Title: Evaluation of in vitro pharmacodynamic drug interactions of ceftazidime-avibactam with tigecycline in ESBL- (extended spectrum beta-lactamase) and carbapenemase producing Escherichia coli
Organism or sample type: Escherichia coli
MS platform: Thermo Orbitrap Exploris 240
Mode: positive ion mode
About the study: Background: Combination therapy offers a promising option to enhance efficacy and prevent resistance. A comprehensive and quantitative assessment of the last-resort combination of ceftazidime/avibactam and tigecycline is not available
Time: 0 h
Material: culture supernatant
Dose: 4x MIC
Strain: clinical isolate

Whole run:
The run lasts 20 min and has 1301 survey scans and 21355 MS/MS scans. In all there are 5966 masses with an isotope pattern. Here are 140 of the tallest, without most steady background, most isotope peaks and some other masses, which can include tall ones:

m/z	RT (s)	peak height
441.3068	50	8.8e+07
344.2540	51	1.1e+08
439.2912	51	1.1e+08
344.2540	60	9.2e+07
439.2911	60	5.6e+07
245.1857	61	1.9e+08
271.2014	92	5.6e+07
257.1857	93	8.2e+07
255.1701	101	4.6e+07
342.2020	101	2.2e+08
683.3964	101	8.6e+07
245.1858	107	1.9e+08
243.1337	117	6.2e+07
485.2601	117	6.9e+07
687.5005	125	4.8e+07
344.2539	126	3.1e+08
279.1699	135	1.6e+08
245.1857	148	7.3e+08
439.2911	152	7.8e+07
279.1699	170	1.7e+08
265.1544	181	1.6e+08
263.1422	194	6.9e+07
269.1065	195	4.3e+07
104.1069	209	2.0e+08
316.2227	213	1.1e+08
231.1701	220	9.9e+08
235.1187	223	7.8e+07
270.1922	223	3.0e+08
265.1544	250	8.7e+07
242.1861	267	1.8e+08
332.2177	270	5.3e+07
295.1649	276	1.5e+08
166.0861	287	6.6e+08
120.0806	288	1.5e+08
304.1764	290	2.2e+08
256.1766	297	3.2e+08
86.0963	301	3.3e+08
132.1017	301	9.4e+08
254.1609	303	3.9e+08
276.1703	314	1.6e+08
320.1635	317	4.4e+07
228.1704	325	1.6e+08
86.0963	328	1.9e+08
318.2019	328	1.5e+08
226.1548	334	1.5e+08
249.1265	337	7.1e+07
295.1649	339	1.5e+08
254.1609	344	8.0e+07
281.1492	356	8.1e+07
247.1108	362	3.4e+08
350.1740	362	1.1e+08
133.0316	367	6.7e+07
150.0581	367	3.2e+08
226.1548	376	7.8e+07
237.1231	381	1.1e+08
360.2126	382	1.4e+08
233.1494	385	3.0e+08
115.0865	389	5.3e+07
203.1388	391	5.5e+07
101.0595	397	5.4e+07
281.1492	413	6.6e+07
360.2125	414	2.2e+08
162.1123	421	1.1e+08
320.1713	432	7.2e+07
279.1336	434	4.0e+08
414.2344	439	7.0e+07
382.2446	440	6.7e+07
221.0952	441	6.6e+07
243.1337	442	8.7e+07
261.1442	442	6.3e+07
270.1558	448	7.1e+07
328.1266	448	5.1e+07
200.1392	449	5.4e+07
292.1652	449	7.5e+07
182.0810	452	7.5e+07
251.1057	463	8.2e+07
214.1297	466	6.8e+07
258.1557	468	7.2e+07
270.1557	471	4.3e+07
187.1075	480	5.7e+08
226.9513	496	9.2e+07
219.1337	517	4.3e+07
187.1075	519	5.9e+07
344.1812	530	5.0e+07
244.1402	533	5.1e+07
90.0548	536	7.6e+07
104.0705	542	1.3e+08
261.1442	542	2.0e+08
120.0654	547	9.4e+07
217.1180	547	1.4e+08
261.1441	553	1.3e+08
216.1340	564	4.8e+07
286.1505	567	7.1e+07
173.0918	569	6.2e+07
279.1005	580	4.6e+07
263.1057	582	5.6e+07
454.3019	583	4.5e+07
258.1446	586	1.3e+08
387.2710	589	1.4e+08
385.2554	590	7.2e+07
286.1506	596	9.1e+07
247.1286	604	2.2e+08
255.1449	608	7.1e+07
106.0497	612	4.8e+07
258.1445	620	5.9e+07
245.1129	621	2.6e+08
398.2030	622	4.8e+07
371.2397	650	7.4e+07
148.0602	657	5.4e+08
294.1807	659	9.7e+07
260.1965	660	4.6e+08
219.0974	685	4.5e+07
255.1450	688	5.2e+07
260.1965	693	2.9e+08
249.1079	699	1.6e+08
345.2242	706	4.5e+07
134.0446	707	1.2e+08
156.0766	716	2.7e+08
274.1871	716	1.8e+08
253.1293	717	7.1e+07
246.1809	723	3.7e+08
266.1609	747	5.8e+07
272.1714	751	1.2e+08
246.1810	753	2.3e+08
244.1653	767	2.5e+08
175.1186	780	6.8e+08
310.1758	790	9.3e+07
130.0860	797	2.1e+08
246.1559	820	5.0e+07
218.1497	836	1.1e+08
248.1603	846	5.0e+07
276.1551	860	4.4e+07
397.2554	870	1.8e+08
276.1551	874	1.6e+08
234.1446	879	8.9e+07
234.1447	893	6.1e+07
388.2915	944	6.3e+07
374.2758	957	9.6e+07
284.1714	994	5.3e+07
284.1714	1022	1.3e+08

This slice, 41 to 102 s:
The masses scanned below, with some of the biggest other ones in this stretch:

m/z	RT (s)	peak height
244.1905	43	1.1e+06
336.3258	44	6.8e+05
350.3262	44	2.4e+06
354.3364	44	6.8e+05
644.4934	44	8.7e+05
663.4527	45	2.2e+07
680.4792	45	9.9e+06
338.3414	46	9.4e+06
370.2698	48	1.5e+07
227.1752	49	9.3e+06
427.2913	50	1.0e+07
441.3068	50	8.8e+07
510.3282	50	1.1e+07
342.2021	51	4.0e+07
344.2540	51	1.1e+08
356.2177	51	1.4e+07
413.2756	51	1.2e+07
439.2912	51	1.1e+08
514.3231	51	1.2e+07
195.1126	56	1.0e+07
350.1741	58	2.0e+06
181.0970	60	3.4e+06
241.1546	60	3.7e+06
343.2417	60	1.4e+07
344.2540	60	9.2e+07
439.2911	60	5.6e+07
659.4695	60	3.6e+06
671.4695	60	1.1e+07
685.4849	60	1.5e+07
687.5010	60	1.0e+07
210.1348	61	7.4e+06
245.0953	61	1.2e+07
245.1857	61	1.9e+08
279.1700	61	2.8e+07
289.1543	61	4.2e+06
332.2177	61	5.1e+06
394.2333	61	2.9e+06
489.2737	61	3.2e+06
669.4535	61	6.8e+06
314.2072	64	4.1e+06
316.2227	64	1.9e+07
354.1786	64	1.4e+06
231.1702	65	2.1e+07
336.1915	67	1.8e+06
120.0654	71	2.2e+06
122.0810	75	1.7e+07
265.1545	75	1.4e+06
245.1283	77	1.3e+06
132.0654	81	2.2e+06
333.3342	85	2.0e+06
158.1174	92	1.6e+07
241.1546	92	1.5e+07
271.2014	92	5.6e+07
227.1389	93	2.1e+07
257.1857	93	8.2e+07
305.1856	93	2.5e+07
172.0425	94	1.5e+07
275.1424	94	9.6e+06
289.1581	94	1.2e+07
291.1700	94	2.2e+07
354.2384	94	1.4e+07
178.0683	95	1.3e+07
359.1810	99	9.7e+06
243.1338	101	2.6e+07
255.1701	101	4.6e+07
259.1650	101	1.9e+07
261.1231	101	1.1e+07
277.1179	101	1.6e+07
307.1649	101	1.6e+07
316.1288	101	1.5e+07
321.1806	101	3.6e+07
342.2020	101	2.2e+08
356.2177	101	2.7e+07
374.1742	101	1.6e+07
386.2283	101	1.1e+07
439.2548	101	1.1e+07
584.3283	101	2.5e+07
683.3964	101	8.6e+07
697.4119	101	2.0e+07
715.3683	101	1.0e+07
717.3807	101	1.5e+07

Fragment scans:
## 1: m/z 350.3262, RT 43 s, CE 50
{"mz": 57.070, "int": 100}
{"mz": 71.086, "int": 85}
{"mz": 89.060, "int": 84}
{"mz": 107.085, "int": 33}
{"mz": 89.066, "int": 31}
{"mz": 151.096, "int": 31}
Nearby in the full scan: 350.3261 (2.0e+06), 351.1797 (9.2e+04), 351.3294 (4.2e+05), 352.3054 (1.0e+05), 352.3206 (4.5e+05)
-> Ion C19H44NO4+, likely [M+NH4]+ of C19H40O4; structure open. Confidence 0.95. Likely class: Organooxygen compounds.
Peak formulas, by exact mass: 57.070 = C4H9+; 71.086 = C5H11+; 107.085 = C8H11+; 151.096 = C6H15O4+
Chance of each structure for C19H40O4 [M+NH4]+: 2-[2-(2-tridecoxyethoxy)ethoxy]ethanol, CCCCCCCCCCCCCOCCOCCOCCO: 0.46; 2-[2-[2-(11-methyldodecoxy)ethoxy]ethoxy]ethanol, CC(C)CCCCCCCCCCOCCOCCOCCO: 0.07; something else: 0.47

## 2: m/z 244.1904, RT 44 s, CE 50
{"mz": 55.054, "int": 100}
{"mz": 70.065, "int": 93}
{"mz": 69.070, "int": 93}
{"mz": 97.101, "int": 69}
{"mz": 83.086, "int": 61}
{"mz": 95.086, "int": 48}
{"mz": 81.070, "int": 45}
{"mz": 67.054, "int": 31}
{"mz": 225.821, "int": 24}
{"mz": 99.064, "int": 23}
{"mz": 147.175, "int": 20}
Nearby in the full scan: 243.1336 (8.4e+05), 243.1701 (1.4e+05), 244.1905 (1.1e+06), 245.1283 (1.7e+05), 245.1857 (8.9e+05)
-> Ion formula C13H26NO3+; adduct and structure open. Confidence 0.99.
Peak formulas, by exact mass: 55.054 = C4H7+; 67.054 = C5H7+; 69.070 = C5H9+; 70.065 = C4H8N+; 81.070 = C6H9+; 83.086 = C6H11+; 95.086 = C7H11+; 97.101 = C7H13+

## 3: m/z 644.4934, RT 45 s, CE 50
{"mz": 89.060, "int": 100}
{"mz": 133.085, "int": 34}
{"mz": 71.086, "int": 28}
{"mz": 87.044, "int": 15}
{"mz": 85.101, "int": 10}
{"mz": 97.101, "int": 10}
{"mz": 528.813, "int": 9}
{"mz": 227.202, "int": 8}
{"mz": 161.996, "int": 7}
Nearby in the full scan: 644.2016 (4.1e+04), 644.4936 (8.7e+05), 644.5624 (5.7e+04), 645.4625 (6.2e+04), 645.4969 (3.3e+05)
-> Ion C32H70NO11+, likely [M+NH4]+ of C32H66O11; structure open. Confidence 0.94. Likely class: Organooxygen compounds.
Peak formulas, by exact mass: 71.086 = C5H11+; 85.101 = C6H13+; 87.044 = C4H7O2+; 89.060 = C4H9O2+; 97.101 = C7H13+; 133.085 = C6H13O3+
Chance of each structure for C32H66O11 [M+NH4]+: CCCCCCCCCCCCOCCOCCOCCOCCOCCOCCOCCOCCOCCOCCO: 0.53; something else: 0.47

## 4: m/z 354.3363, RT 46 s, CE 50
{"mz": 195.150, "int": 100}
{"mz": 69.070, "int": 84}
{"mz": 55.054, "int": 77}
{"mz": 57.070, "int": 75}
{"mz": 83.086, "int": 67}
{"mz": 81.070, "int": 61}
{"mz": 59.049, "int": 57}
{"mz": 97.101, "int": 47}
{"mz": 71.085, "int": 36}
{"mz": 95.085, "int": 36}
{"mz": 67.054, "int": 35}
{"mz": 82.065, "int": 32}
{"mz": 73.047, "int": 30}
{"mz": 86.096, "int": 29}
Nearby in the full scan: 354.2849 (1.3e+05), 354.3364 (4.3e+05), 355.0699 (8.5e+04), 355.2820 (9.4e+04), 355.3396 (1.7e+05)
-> Ion formula probably C22H44NO2+. Confidence 0.64.
Peak formulas, by exact mass: 55.054 = C4H7+; 57.070 = C4H9+; 59.049 = C3H7O+; 67.054 = C5H7+; 69.070 = C5H9+; 71.085 = C5H11+; 81.070 = C6H9+; 83.086 = C6H11+; 95.085 = C7H11+; 97.101 = C7H13+

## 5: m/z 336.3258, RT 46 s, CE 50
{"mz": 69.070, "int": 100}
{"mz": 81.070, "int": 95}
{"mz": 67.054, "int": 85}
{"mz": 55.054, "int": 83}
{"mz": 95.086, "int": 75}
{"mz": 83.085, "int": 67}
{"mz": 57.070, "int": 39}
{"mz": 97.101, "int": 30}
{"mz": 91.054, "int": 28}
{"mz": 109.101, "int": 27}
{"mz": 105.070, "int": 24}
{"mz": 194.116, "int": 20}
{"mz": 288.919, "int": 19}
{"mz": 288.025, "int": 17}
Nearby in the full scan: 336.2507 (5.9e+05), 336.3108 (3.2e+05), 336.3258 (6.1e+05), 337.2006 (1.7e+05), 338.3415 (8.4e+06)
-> Ion formula C22H42NO+; adduct and structure open. Confidence 0.99.
Peak formulas, by exact mass: 55.054 = C4H7+; 57.070 = C4H9+; 67.054 = C5H7+; 69.070 = C5H9+; 81.070 = C6H9+; 83.085 = C6H11+; 91.054 = C7H7+; 95.086 = C7H11+; 97.101 = C7H13+; 105.070 = C8H9+; 109.101 = C8H13+

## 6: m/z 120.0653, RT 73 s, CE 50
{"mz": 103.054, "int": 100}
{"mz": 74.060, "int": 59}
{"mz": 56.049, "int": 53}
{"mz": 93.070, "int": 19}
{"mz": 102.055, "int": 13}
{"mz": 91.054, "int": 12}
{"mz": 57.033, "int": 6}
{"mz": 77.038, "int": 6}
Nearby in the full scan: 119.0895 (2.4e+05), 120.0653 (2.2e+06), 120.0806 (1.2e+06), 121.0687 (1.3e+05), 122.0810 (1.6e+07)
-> Ion formula C4H10NO3+; adduct and structure open.

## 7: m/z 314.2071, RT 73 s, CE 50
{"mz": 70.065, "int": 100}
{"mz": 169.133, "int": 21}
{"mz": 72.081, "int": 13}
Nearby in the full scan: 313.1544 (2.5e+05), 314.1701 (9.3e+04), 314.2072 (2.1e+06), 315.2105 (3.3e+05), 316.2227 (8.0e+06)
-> Tentatively Pro-Val-Val, CC(C)C(NC(=O)C(NC(=O)C1CCCN1)C(C)C)C(=O)O or a related isomer (C15H27N3O4, [M+H]+). Confidence 0.67.
Peak formulas, by exact mass: 70.065 = C4H8N+; 72.081 = C4H10N+; 169.133 = C9H17N2O+

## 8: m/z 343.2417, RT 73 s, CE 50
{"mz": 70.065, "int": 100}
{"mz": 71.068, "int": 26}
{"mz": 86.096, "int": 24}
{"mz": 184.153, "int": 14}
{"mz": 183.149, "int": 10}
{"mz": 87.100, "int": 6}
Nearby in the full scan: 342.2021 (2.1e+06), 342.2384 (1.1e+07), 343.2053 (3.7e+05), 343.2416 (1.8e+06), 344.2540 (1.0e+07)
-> Tentatively diprotin A, CCC(C)C(N)C(=O)N1CCCC1C(=O)NC(C(=O)O)C(C)CC or a related isomer (C17H31N3O4, [M+H]+). Confidence 0.57. Likely class: Carboxylic acids and derivatives. The selected precursor is its M+1 isotope peak.

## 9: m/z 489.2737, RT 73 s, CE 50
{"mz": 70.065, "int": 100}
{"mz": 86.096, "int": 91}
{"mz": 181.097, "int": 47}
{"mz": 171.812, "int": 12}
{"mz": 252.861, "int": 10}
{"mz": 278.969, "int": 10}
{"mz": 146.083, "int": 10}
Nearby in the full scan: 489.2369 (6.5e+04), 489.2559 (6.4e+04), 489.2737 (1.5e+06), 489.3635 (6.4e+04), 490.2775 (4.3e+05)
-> By mass alone: 86.096 C5H12N+, 70.065 C4H8N+. Often a marker: 86.096 (leucine or isoleucine immonium), 70.065 (proline immonium); isomers are possible. Ranked ion formulas (unconfirmed): C30H37N2O4+, score 0.25.

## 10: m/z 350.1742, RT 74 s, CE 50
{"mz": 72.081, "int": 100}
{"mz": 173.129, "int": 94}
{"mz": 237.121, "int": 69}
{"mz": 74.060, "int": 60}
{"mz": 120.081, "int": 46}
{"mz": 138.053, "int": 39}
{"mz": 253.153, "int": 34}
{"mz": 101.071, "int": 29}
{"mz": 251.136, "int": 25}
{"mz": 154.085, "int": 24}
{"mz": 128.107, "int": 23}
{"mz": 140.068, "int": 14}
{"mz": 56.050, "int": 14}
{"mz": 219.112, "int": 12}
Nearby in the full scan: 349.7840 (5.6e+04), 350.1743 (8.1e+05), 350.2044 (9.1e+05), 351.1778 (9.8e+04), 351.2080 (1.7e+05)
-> Ion formula probably C14H28N3O5S+. Confidence 0.57. The spectrum may be mixed.
Peak formulas, by exact mass: 56.050 = C3H6N+; 72.081 = C4H10N+; 74.060 = C3H8NO+; 101.071 = C4H9N2O+; 120.081 = C8H10N+; 128.107 = C7H14NO+; 173.129 = C8H17N2O2+; 219.112 = C12H15N2O2+

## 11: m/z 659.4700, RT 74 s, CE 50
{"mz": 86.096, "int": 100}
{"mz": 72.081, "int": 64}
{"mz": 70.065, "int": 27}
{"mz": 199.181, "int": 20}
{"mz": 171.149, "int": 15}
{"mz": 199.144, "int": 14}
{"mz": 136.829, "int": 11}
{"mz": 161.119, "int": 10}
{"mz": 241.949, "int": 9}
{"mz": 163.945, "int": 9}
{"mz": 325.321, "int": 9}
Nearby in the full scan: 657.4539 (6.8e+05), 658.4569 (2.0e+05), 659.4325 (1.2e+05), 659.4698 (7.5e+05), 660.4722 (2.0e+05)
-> Ion formula probably C32H63N6O8+. Confidence 0.84.
Peak formulas, by exact mass: 70.065 = C4H8N+; 72.081 = C4H10N+; 86.096 = C5H12N+; 171.149 = C9H19N2O+; 199.144 = C10H19N2O2+; 199.181 = C11H23N2O+; 325.321 = C20H41N2O+
Chance of each structure for C16H31N3O4 [2M+H]+: Val-Leu-Val, CC(C)CC(NC(=O)C(N)C(C)C)C(=O)NC(C(=O)O)C(C)C: 0.18; Val-Val-Ile, CCC(C)C(NC(=O)C(NC(=O)C(N)C(C)C)C(C)C)C(=O)O: 0.08; Val-Ile-Val, CCC(C)C(NC(=O)C(N)C(C)C)C(=O)NC(C(=O)O)C(C)C: 0.05; Val-Val-Leu, CC(C)CC(NC(=O)C(NC(=O)C(N)C(C)C)C(C)C)C(=O)O: 0.04; something else: 0.65

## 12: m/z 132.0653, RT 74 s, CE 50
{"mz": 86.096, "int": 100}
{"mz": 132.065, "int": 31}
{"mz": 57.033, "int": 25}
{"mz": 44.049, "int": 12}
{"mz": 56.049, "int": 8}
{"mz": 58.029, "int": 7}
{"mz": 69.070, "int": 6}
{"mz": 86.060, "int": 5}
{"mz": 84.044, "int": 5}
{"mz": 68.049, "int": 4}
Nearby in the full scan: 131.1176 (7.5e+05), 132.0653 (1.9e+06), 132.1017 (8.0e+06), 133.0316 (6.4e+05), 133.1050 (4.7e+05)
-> Ion formula C5H10NO3+; adduct and structure open. Much of the strong signal is not assigned to this ion. The spectrum may be mixed.

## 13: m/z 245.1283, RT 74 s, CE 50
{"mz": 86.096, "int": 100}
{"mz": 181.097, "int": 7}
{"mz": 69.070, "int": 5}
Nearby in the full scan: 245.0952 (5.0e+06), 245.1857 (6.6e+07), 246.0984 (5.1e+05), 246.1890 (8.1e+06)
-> Tentatively cyclo(L-Phe-D-Pro), O=C1NC(Cc2ccccc2)C(=O)N2CCCC12 or a related isomer (C14H16N2O2, [M+H]+). Confidence 0.64. The spectrum may be mixed.
Peak formulas, by exact mass: 69.070 = C5H9+; 86.096 = C5H12N+; 181.097 = C9H13N2O2+
Chance of each structure for C14H16N2O2 [M+H]+: cyclo(L-Phe-D-Pro), O=C1NC(Cc2ccccc2)C(=O)N2CCCC12: 0.44; something else: 0.56

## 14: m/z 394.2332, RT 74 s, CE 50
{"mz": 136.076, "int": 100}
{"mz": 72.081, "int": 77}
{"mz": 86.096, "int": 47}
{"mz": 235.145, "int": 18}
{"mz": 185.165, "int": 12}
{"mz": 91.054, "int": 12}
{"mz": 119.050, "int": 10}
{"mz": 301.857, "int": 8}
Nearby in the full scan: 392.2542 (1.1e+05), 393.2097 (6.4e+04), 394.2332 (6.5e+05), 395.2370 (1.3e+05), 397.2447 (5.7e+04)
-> Tentatively Tyr-Val-Leu, CC(C)CC(NC(=O)C(NC(=O)C(N)Cc1ccc(O)cc1)C(C)C)C(=O)O or a related isomer (C20H31N3O5, [M+H]+). Confidence 0.52.
Peak formulas, by exact mass: 72.081 = C4H10N+; 86.096 = C5H12N+; 91.054 = C7H7+; 119.050 = C8H7O+; 136.076 = C8H10NO+; 185.165 = C10H21N2O+; 235.145 = C13H19N2O2+
Chance of each structure for C20H31N3O5 [M+H]+: Tyr-Val-Leu, CC(C)CC(NC(=O)C(NC(=O)C(N)Cc1ccc(O)cc1)C(C)C)C(=O)O: 0.25; Tyr-Val-Ile, CCC(C)C(NC(=O)C(NC(=O)C(N)Cc1ccc(O)cc1)C(C)C)C(=O)O: 0.07; something else: 0.68

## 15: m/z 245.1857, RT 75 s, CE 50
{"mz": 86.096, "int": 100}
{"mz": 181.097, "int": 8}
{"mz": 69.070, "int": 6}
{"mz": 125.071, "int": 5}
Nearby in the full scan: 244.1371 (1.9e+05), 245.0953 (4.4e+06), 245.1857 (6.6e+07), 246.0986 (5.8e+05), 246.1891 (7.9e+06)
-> Tentatively H-Leu-Ile-OH, CCC(C)C(NC(=O)C(N)CC(C)C)C(=O)O or a related isomer (C12H24N2O3, [M+H]+). Confidence 0.57. Likely class: Carboxylic acids and derivatives.
Peak formulas, by exact mass: 69.070 = C5H9+; 86.096 = C5H12N+; 125.071 = C6H9N2O+

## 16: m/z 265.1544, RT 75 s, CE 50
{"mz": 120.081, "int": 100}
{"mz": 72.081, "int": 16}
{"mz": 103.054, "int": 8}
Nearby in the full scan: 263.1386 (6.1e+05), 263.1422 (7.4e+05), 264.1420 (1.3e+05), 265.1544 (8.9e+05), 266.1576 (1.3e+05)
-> [M+H]+ of C14H20N2O3; probably Phenylalanylvaline, CC(C)C(NC(=O)C(N)Cc1ccccc1)C(=O)O or a near isomer. Confidence 0.79. Likely class: Carboxylic acids and derivatives.
Peak formulas, by exact mass: 72.081 = C4H10N+; 103.054 = C8H7+; 120.081 = C8H10N+

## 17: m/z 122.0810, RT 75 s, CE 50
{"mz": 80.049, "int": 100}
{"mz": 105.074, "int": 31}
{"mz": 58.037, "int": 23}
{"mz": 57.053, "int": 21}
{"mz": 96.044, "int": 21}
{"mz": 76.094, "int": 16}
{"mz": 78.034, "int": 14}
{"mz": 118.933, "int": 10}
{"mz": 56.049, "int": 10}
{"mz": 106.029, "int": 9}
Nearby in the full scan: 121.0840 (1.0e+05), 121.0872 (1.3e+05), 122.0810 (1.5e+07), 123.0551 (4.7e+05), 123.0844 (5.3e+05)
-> Ion formula probably C4H12NO3+. A better scan would help confirm this. Much of the strong signal is not assigned to this ion.

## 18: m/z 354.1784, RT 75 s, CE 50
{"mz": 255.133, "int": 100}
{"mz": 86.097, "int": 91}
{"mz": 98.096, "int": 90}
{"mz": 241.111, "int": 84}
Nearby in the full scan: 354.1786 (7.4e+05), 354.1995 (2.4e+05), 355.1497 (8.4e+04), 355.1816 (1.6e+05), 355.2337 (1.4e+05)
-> [M+K]+ of C15H29N3O4; probably CC(C)C(N)C(=O)NC(C(=O)NC(C(=O)O)C(C)C)C(C)C or a near isomer. Another ion of the same compound would help confirm this. Confidence 0.72.
Peak formulas, by exact mass: 86.097 = C5H12N+; 98.096 = C6H12N+; 255.133 = C12H19N2O4+

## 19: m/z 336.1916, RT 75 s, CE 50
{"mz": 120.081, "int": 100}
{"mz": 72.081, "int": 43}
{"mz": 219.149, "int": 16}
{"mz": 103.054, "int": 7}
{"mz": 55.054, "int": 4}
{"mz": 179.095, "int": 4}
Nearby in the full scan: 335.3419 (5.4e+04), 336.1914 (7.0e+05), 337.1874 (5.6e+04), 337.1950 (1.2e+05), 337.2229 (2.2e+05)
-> Ion C17H26N3O4+, likely [M+H]+ of C17H25N3O4; structure open. Confidence 1.00.
Peak formulas, by exact mass: 55.054 = C4H7+; 72.081 = C4H10N+; 103.054 = C8H7+; 120.081 = C8H10N+; 219.149 = C13H19N2O+

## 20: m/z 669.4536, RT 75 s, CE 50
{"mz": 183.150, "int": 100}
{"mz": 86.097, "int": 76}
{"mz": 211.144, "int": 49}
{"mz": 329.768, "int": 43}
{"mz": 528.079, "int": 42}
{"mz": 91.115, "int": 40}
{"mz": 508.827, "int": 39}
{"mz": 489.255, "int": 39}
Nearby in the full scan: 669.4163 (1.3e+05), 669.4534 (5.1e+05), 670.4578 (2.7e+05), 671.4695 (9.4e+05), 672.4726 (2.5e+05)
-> Ion formula probably C33H61N6O8+. A better scan would help confirm this. Confidence 0.71.
Peak formulas, by exact mass: 86.097 = C5H12N+; 183.150 = C10H19N2O+; 211.144 = C11H19N2O2+

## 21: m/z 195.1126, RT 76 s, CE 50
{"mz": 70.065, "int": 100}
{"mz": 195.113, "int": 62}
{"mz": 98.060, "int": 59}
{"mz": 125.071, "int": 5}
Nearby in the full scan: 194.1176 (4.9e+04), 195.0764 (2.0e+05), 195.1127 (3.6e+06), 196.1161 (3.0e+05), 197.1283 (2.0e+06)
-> Ion formula C10H15N2O2+; adduct and structure open. Confidence 1.00. Likely class: Carboxylic acids and derivatives.
Peak formulas, by exact mass: 70.065 = C4H8N+; 98.060 = C5H8NO+; 125.071 = C6H9N2O+; 195.113 = precursor

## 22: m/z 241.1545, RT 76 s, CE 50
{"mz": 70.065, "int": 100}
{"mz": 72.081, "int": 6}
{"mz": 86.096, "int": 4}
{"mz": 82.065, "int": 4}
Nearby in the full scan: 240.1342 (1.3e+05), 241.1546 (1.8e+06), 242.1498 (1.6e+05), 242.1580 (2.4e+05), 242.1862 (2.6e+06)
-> Level 3: related to the [M+H]+ ion of Pro-ile, CCC(C)C(NC(=O)C1CCCN1)C(=O)O, with +C (+12.0000 Da). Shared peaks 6, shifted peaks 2. So [M+H]+ of C12H20N2O3. Treat the relationship as a lead only.
Peak formulas, by exact mass: 70.065 = C4H8N+; 72.081 = C4H10N+; 82.065 = C5H8N+; 86.096 = C5H12N+

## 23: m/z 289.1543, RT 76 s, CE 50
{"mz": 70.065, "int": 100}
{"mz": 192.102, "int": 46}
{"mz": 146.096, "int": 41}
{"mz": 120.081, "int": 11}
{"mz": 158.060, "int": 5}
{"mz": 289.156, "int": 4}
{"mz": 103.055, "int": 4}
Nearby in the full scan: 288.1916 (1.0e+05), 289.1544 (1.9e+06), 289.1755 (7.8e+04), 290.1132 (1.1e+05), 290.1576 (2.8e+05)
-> Ion C16H21N2O3+, likely [M+H]+ of C16H20N2O3; structure open. Confidence 0.94. Likely class: Carboxylic acids and derivatives.
Peak formulas, by exact mass: 70.065 = C4H8N+; 103.055 = C8H7+; 120.081 = C8H10N+; 146.096 = C10H12N+; 158.060 = C10H8NO+; 192.102 = C11H14NO2+; 289.156 = precursor

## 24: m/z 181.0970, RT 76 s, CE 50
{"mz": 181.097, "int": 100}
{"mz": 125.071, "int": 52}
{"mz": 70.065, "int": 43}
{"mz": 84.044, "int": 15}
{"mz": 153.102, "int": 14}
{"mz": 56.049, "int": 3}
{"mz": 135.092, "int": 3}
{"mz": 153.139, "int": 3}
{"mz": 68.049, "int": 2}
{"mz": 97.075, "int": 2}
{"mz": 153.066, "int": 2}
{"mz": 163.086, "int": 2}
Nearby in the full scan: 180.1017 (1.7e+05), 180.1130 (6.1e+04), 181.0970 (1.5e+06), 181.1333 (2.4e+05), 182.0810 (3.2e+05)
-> Ion formula C9H13N2O2+; adduct and structure open. Confidence 0.99.
Peak formulas, by exact mass: 56.049 = C3H6N+; 68.049 = C4H6N+; 70.065 = C4H8N+; 84.044 = C4H6NO+; 97.075 = C5H9N2+; 125.071 = C6H9N2O+; 135.092 = C8H11N2+; 153.066 = C7H9N2O2+; 153.102 = C8H13N2O+; 163.086 = C9H11N2O+; 181.097 = precursor

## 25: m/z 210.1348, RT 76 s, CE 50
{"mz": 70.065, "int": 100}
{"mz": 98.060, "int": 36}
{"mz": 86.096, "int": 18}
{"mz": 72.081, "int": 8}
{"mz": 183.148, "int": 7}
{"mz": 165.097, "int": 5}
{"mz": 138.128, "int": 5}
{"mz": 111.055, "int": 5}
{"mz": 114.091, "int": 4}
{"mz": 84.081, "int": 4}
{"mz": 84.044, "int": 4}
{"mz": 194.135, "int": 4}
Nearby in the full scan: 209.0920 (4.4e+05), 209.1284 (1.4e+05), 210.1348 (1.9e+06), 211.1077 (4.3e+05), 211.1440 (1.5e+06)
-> Ion formula C9H16N5O+; adduct and structure open. Confidence 0.99.
Peak formulas, by exact mass: 70.065 = C4H8N+; 72.081 = C4H10N+; 84.044 = C4H6NO+; 84.081 = C5H10N+; 86.096 = C5H12N+; 98.060 = C5H8NO+; 111.055 = C5H7N2O+; 114.091 = C6H12NO+
Chance of each structure for C9H15N5O [M+H]+: N-[2-(triazol-1-yl)ethyl]pyrrolidine-2-carboxamide, O=C(NCCn1ccnn1)C1CCCN1: 0.10; something else: 0.90

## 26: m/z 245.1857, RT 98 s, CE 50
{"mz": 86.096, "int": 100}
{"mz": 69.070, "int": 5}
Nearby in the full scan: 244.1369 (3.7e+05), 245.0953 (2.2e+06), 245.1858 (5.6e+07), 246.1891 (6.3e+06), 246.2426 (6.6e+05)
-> Ion C12H25N2O3+, likely [M+H]+ of C12H24N2O3; structure open. Confidence 1.00. Likely class: Carboxylic acids and derivatives.
Peak formulas, by exact mass: 69.070 = C5H9+; 86.096 = C5H12N+
Chance of each structure for C12H24N2O3 [M+H]+: Isoleucylisoleucine, CCC(C)C(N)C(=O)NC(C(=O)O)C(C)CC: 0.06; Leucylleucine, CC(C)CC(N)C(=O)NC(CC(C)C)C(=O)O: 0.05; H-Leu-Ile-OH, CCC(C)C(NC(=O)C(N)CC(C)C)C(=O)O: 0.05; H-Ile-Leu-OH, CCC(C)C(N)C(=O)NC(CC(C)C)C(=O)O: 0.04; something else: 0.80

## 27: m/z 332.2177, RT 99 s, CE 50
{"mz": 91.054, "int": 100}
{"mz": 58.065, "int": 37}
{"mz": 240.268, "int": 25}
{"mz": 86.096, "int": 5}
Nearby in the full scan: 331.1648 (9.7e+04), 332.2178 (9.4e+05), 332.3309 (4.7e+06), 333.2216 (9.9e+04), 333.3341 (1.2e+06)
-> Ion C15H30N3O5+, likely [M+H]+ of C15H29N3O5; structure open. A better scan would help confirm this. Confidence 0.92. The spectrum may be mixed.
Peak formulas, by exact mass: 58.065 = C3H8N+; 86.096 = C5H12N+; 91.054 = C7H7+
Chance of each structure for C15H29N3O5 [M+H]+: Ile-Thr-Val, CCC(C)C(N)C(=O)NC(C(=O)NC(C(=O)O)C(C)C)C(C)O: 0.45; Leu-Thr-Val, CC(C)CC(N)C(=O)NC(C(=O)NC(C(=O)O)C(C)C)C(C)O: 0.07; something else: 0.48

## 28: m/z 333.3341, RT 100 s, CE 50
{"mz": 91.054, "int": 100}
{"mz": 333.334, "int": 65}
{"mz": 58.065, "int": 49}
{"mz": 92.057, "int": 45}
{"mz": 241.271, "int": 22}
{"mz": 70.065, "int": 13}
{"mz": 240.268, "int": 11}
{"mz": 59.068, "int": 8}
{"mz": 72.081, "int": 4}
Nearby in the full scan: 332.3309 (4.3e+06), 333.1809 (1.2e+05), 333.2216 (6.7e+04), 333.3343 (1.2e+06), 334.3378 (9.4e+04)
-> Ion formula C23H42N+; adduct and structure open. Confidence 0.98. Likely class: Benzene and substituted derivatives. The selected precursor is its M+1 isotope peak.

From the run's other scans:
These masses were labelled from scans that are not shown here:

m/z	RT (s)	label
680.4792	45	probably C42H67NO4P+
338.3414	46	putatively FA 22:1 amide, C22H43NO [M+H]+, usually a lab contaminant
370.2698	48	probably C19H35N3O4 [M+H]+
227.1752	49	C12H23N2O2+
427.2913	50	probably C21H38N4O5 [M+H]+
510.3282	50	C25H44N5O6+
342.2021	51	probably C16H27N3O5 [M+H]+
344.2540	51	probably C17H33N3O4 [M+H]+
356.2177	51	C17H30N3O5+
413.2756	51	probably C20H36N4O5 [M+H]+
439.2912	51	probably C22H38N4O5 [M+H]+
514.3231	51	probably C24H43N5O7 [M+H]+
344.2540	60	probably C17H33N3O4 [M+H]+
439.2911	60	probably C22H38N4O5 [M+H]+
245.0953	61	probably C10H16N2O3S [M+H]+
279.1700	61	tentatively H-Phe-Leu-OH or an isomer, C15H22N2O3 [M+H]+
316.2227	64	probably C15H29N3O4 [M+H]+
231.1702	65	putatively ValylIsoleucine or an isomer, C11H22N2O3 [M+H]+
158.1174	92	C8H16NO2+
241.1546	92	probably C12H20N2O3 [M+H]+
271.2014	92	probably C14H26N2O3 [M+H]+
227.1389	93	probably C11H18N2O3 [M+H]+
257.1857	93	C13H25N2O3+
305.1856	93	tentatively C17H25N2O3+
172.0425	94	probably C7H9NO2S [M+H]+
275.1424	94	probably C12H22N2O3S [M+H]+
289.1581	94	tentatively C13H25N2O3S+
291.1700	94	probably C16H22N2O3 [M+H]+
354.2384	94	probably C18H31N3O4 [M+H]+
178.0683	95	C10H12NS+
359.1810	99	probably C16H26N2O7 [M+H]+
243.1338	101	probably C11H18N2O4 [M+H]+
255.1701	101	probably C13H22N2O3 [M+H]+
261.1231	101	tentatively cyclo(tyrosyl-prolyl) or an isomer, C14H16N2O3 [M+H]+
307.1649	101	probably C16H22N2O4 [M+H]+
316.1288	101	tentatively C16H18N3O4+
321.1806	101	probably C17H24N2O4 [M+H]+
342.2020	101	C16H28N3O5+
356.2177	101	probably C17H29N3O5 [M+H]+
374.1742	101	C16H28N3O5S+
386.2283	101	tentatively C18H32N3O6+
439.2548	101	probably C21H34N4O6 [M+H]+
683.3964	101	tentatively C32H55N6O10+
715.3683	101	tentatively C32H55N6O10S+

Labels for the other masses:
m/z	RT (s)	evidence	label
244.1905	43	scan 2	C13H26NO3+
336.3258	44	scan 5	C22H42NO+
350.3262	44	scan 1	probably C19H40O4 [M+NH4]+
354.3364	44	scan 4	tentatively C22H44NO2+
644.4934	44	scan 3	probably C32H66O11 [M+NH4]+
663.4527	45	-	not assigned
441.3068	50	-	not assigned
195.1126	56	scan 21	C10H15N2O2+
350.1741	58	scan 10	tentatively C14H28N3O5S+ (the spectrum may be mixed)
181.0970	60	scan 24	C9H13N2O2+
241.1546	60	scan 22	probably C12H20N2O3 [M+H]+
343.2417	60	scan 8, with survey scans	probably an isotope peak of 342.2383
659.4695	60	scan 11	tentatively C32H63N6O8+
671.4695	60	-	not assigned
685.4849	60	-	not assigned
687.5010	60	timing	probably [2M+H]+ of the molecule that gives 344.2540 (C17H33N3O4)
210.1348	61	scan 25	C9H16N5O+
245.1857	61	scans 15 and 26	tentatively H-Leu-Ile-OH or an isomer, C12H24N2O3 [M+H]+
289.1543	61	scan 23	probably C16H20N2O3 [M+H]+
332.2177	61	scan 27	probably C15H29N3O5 [M+H]+ (the spectrum may be mixed)
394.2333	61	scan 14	tentatively Tyr-Val-Leu or an isomer, C20H31N3O5 [M+H]+
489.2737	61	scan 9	not assigned
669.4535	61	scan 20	tentatively C33H61N6O8+
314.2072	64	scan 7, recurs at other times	tentatively Pro-Val-Val or an isomer, C15H27N3O4 [M+H]+ (perhaps background, or a peak's tail)
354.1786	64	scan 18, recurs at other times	likely CC(C)C(N)C(=O)NC(C(=O)NC(C(=O)O)C(C)C)C(C)C or an isomer, C15H29N3O4 [M+K]+ (perhaps background, or a peak's tail)
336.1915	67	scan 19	probably C17H25N3O4 [M+H]+
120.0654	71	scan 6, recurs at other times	probably C4H10NO3+ (perhaps background, or a peak's tail)
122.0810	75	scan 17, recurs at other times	tentatively C4H12NO3+ (the spectrum may be mixed) (perhaps background, or a peak's tail)
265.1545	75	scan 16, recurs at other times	likely Phenylalanylvaline or an isomer, C14H20N2O3 [M+H]+ (perhaps background, or a peak's tail)
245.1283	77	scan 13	tentatively cyclo(L-Phe-D-Pro) or an isomer, C14H16N2O2 [M+H]+ (the spectrum may be mixed)
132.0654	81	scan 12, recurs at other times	probably C5H10NO3+ (the spectrum may be mixed) (perhaps background, or a peak's tail)
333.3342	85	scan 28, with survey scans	probably an isotope peak of 332.3309
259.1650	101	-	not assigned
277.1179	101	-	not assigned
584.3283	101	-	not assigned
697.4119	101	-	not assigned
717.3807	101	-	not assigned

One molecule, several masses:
- At 60 s, 2 masses probably come from one molecule, C17H33N3O4: 344.2540 [M+H]+ and 687.5010 [2M+H]+.